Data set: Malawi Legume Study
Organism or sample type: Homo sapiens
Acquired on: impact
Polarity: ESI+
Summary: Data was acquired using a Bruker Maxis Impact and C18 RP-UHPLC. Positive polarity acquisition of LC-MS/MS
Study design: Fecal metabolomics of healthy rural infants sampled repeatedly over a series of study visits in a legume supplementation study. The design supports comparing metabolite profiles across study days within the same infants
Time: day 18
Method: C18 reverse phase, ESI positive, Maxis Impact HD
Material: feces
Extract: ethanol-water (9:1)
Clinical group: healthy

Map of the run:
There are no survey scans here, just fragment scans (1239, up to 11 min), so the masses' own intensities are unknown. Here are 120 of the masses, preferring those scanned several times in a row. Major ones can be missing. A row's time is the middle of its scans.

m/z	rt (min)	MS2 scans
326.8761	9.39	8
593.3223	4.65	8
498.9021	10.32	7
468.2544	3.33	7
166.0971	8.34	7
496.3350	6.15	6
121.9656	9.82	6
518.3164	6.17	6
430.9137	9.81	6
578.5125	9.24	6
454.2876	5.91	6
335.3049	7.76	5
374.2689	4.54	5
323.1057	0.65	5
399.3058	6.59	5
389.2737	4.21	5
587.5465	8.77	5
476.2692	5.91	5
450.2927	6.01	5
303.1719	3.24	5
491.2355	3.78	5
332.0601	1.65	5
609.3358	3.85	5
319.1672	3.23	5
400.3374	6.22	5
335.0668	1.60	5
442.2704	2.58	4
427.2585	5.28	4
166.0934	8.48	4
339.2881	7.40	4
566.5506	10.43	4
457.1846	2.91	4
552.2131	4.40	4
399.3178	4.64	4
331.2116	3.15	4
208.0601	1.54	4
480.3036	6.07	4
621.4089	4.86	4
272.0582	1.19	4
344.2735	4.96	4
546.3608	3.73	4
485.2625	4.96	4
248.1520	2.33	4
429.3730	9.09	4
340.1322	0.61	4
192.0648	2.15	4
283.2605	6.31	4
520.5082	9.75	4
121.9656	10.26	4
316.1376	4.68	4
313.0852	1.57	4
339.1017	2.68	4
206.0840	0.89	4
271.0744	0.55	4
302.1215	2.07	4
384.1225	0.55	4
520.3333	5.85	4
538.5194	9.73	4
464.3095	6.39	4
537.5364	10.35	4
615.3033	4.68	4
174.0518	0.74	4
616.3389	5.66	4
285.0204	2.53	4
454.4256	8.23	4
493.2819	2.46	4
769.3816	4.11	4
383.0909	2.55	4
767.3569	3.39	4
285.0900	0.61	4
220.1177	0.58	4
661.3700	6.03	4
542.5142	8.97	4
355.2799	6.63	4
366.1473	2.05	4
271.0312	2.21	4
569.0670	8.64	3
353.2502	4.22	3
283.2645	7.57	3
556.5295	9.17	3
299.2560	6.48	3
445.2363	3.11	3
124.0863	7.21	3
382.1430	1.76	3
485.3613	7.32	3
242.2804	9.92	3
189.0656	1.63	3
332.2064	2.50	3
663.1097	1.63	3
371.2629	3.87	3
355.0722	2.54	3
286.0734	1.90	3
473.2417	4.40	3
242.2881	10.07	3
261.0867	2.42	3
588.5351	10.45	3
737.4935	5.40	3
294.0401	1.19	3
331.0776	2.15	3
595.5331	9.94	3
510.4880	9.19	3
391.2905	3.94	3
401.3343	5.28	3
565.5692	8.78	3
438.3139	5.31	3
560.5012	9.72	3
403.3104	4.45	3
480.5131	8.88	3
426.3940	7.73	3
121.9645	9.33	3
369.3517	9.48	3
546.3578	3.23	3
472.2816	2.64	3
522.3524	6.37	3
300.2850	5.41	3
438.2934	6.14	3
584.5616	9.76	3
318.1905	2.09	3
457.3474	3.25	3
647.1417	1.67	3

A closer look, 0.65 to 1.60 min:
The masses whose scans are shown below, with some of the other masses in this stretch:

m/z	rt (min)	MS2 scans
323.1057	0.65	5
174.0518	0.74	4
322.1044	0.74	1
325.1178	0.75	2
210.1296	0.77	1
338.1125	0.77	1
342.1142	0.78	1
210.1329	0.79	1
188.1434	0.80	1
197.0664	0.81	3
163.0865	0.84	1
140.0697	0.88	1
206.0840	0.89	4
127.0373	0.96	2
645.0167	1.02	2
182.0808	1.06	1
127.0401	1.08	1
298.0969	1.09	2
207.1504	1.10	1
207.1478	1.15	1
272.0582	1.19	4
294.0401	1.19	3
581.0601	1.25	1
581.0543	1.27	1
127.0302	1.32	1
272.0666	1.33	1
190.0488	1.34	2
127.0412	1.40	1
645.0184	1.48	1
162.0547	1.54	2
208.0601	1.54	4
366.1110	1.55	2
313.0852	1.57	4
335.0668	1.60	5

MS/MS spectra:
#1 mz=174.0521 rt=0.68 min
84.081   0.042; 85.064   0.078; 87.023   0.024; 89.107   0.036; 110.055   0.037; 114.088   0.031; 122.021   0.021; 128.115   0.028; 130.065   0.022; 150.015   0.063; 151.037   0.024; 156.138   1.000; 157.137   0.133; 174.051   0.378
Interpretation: Tentative composition C8H9NNaO2+. This ion alone may not settle the call.

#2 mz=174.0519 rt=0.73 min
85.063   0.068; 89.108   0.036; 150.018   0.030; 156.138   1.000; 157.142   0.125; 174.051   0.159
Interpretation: Tentative composition C8H9NNaO2+. This ion alone may not settle the call.

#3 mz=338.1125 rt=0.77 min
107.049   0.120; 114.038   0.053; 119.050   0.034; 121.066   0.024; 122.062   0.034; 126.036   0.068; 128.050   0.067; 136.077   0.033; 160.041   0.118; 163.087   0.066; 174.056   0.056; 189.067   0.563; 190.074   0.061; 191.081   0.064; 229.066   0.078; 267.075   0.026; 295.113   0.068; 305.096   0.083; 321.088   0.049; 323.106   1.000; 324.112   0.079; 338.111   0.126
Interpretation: Tentative composition C16H17N3NaO4+. This ion alone may not settle the call. Some main peaks are unassigned, so the spectrum may be mixed.

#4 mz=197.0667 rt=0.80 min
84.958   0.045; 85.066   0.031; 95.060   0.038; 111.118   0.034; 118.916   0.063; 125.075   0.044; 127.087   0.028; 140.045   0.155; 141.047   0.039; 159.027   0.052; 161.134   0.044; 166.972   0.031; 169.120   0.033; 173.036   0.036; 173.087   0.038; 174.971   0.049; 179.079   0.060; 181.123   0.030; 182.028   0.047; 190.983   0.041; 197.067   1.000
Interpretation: Fragments with one fitting formula: 140.045 C5H6N3O2+. Formula: undetermined. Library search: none.

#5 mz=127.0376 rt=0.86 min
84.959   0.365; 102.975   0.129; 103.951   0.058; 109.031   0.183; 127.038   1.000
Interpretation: Reads as inorganic or metal-containing ion. A better scan would help confirm this.

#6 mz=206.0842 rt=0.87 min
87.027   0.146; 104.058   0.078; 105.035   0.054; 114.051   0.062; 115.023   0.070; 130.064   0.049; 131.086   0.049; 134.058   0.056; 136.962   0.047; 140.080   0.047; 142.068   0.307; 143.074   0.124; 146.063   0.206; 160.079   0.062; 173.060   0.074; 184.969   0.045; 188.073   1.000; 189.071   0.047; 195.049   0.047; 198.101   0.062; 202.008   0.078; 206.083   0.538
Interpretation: Tentative composition C8H16NO3S+. This ion alone may not settle the call.
Peaks:
87.027 = C4H7S+ loss of C4H9NO3
142.068 = C7H12NS+ loss of CH2O2 + H2O
146.063 = C6H12NOS+ loss of C2H4O2
160.079 = C7H14NOS+ loss of CH2O2
188.073 = C8H14NO2S+ loss of H2O
206.083 = precursor

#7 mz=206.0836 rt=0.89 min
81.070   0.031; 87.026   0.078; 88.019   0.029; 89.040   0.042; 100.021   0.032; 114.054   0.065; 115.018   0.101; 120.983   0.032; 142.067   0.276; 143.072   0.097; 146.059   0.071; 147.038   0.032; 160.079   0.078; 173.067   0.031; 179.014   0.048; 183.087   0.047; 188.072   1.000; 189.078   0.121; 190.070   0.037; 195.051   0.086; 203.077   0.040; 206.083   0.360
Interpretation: Tentative composition C8H16NO3S+. This ion alone may not settle the call.

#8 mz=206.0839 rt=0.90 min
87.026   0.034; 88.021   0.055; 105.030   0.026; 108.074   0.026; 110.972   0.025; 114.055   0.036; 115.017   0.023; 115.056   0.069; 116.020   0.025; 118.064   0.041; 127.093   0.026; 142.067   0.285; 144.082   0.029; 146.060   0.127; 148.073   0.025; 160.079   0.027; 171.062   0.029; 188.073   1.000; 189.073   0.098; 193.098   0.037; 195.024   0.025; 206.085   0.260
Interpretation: Tentative composition C8H16NO3S+. This ion alone may not settle the call.
Peaks:
88.021 = C3H6NS+ loss of C5H10O3
188.073 = C8H14NO2S+ loss of H2O
206.085 = precursor

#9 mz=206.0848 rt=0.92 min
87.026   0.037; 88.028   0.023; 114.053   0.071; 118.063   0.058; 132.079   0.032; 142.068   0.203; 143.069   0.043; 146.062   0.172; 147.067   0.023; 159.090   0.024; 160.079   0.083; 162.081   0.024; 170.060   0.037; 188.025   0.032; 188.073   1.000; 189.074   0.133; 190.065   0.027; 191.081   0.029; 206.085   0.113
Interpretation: Tentative composition C8H16NO3S+. The call may need more than this one scan.
Peaks:
142.068 = C7H12NS+ loss of CH2O2 + H2O
160.079 = C7H14NOS+ loss of CH2O2
188.073 = C8H14NO2S+ loss of H2O
206.085 = precursor

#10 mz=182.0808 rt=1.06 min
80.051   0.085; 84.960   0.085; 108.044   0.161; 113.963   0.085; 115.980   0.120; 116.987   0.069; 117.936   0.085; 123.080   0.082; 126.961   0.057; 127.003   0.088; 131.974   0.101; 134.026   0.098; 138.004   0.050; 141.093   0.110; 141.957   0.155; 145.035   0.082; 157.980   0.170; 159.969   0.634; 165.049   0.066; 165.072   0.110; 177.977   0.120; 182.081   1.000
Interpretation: Tentative composition C9H12NO3+. A better scan would help confirm this. Some main peaks are unassigned, so the spectrum may be mixed.

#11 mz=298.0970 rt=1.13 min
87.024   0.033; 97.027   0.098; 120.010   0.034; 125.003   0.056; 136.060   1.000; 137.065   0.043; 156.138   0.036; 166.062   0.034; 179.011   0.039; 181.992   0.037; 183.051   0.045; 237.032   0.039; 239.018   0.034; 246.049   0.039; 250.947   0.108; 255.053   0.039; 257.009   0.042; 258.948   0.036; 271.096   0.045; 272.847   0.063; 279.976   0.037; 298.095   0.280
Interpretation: [M+H]+ of C11H15N5O3S; a weak lead is 5'-methylthioadenosine, CSCC1OC(n2cnc3c(N)ncnc32)C(O)C1O or something close to it.
Possible structures for C11H15N5O3S [M+H]+ (probability):
5'-methylthioadenosine, CSCC1OC(n2cnc3c(N)ncnc32)C(O)C1O: 0.26
CSC1C(O)C(CO)OC1n1cnc2c(N)ncnc21: 0.09
2-(6-aminopurin-9-yl)-5-(2-sulfanylethyl)oxolane-3,4-diol, Nc1ncnc2c1ncn2C1OC(CCS)C(O)C1O: 0.04
not listed: 0.61
Peaks:
183.051 = C6H7N4O3+ loss of C5H9NS
298.095 = precursor

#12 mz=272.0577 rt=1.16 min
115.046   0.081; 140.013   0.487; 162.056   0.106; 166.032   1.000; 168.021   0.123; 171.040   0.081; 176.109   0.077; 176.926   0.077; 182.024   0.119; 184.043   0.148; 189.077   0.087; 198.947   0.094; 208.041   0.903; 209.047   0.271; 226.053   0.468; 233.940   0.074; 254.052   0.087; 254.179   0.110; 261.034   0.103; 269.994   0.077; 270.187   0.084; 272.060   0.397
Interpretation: Ion C11H14NO5S+, likely [M+H]+ of C11H13NO5S; structure open. A better scan would help confirm this.
Possible structures for C11H13NO5S [M+H]+ (probability):
CC(=O)Nc1ccc(O)c(SCC(O)C(=O)O)c1 (in silico): 0.20
not listed: 0.80
Peaks:
162.056 = C9H8NO2+ loss of C2H6O3S
166.032 = C8H8NOS+ loss of C3H6O4
184.043 = C8H10NO2S+ loss of C3H4O3
208.041 = C10H10NO2S+ loss of CH2O2 + H2O
226.053 = C10H12NO3S+ loss of CH2O2
272.060 = precursor

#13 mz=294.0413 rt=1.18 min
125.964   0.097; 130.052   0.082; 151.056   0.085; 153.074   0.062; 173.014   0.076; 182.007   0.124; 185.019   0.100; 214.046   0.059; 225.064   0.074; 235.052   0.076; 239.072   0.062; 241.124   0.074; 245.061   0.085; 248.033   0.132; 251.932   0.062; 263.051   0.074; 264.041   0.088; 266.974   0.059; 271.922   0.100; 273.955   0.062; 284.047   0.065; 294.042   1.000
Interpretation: Elutes with scan 12, and the two masses fit one molecule, C11H13NO5S, as [M+H]+ there and [M+Na]+ here. The ion is then C11H13NNaO5S+.

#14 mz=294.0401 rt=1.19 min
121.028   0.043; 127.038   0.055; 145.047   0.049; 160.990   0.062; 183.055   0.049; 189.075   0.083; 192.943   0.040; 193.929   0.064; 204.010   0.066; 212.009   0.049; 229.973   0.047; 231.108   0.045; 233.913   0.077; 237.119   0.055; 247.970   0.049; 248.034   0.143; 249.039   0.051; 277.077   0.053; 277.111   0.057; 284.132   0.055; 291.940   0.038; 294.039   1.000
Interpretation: Appears at about the same time as scan 12, and together they fit one molecule, C11H13NO5S, as [M+H]+ there and [M+Na]+ here. So this ion is probably C11H13NNaO5S+.

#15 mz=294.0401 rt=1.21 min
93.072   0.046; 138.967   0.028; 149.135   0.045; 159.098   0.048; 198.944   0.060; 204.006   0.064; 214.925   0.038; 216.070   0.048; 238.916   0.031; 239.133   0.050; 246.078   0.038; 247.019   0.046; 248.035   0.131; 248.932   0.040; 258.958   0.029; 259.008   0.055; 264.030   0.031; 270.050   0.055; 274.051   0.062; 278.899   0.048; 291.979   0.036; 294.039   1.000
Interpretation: Elutes with scan 12, and together they fit one molecule, C11H13NO5S, as [M+H]+ there and [M+Na]+ here. That would make the ion C11H13NNaO5S+.

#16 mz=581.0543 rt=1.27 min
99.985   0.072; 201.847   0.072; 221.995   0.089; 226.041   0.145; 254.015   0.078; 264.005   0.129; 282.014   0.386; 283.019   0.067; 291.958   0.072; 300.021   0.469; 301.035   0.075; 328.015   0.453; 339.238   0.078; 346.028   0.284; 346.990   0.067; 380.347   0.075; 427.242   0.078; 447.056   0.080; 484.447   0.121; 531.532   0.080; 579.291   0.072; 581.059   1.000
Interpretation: Ranked ion formulas (unconfirmed): C22H17N2O17+ 0.11. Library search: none.

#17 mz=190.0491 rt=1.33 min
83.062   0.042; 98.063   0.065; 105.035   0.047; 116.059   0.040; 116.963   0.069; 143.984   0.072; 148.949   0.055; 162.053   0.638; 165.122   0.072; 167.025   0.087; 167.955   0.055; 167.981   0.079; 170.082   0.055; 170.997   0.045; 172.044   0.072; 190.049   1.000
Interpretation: Ion formula C10H8NO3+; adduct and structure open. A better scan would help confirm this.

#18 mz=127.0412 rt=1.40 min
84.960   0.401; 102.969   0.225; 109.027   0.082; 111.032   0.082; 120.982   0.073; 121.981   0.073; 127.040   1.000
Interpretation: Reads as inorganic or metal-containing ion. A better scan would help confirm this.

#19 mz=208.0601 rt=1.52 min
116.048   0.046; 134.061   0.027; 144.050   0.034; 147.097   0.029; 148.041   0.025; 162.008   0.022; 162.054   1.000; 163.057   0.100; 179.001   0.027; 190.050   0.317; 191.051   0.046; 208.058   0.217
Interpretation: Ion C10H10NO4+, likely [M+H]+ of C10H9NO4; structure open. A better scan would help confirm this.
Peaks:
162.054 = C9H8NO2+ loss of CH2O2
190.050 = C10H8NO3+ loss of H2O

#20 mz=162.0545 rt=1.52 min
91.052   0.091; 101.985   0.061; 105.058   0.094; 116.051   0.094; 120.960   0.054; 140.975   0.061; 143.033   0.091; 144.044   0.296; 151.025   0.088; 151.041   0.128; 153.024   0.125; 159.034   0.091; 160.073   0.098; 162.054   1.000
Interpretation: Tentative composition C9H8NO2+. Possibly formed in the source.

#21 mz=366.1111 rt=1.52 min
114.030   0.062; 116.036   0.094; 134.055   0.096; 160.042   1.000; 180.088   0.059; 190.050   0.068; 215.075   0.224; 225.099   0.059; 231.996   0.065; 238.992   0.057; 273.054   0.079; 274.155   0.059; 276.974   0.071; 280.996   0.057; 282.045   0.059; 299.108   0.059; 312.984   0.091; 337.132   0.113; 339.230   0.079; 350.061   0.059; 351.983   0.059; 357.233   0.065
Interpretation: Ion C16H20N3O5S+, likely [M+H]+ of C16H19N3O5S; structure open. A better scan would help confirm this.
Peaks:
114.030 = C3H4N3O2+
160.042 = C6H10NO2S+
180.088 = C6H14NO5+ loss of C10H6N2S
190.050 = C10H8NO3+ loss of C6H12N2O2S
215.075 = C10H15O3S+ loss of C6H5N3O2
273.054 = C10H13N2O5S+ loss of C6H7N
274.155 = C15H20N3O2+ loss of CO3S

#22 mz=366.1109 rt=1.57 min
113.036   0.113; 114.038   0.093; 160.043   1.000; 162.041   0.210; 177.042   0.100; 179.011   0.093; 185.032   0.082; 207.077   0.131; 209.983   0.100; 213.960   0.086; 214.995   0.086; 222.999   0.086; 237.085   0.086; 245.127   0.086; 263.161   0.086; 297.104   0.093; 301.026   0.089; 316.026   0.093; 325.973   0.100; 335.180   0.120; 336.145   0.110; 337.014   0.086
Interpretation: Ion C16H20N3O5S+, likely [M+H]+ of C16H19N3O5S; structure open.
Possible structures for C16H19N3O5S [M+H]+ (probability):
Amoxicillin, CC1(C)SC2C(NC(=O)C(N)c3ccc(O)cc3)C(=O)N2C1C(=O)O: 0.10
not listed: 0.90
Peaks:
114.038 = C5H8NS+
160.043 = C6H10NO2S+
179.011 = C4H7N2O4S+ loss of C12H13NO
207.077 = C10H11N2O3+ loss of C6H9NO2S
237.085 = C11H13N2O4+ loss of C5H7NOS
245.127 = C14H17N2O2+ loss of C2H3NO3S

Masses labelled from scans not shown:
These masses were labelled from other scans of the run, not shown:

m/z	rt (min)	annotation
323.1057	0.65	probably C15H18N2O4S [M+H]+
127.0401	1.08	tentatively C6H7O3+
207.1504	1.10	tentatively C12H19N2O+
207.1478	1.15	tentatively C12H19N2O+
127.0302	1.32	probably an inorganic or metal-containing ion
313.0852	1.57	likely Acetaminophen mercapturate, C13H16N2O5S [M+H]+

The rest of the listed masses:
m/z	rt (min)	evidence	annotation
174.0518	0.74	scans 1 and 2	tentatively C8H9NNaO2+
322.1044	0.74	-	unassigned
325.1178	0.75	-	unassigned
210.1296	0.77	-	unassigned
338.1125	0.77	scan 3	tentatively C16H17N3NaO4+ (the spectrum may be mixed)
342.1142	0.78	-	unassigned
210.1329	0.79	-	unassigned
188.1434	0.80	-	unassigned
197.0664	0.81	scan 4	unassigned
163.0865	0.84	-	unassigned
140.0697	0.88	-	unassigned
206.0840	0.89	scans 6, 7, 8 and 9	tentatively C8H16NO3S+
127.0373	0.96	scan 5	probably an inorganic or metal-containing ion
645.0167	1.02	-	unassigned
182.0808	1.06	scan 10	tentatively C9H12NO3+ (the spectrum may be mixed)
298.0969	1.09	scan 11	tentatively 5'-methylthioadenosine or an isomer, C11H15N5O3S [M+H]+
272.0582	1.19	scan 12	probably C11H13NO5S [M+H]+
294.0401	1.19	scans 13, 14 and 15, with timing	probably [M+Na]+ of the molecule that gives 272.0582 (C11H13NO5S)
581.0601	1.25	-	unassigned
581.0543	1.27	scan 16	unassigned
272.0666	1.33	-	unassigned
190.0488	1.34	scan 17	probably C10H8NO3+
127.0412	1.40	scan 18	probably an inorganic or metal-containing ion
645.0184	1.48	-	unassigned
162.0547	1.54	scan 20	tentatively C9H8NO2+
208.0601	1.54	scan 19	probably C10H9NO4 [M+H]+
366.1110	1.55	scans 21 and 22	probably C16H19N3O5S [M+H]+
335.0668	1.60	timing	probably [M+Na]+ of the molecule that gives 313.0852 (likely Acetaminophen mercapturate)

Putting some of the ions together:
- At 1.19 min, 2 masses probably come from one molecule, C11H13NO5S: 272.0582 [M+H]+ and 294.0401 [M+Na]+.
- At 1.57 min, 2 masses probably come from one molecule, likely Acetaminophen mercapturate (C13H16N2O5S): 313.0852 [M+H]+ and 335.0668 [M+Na]+.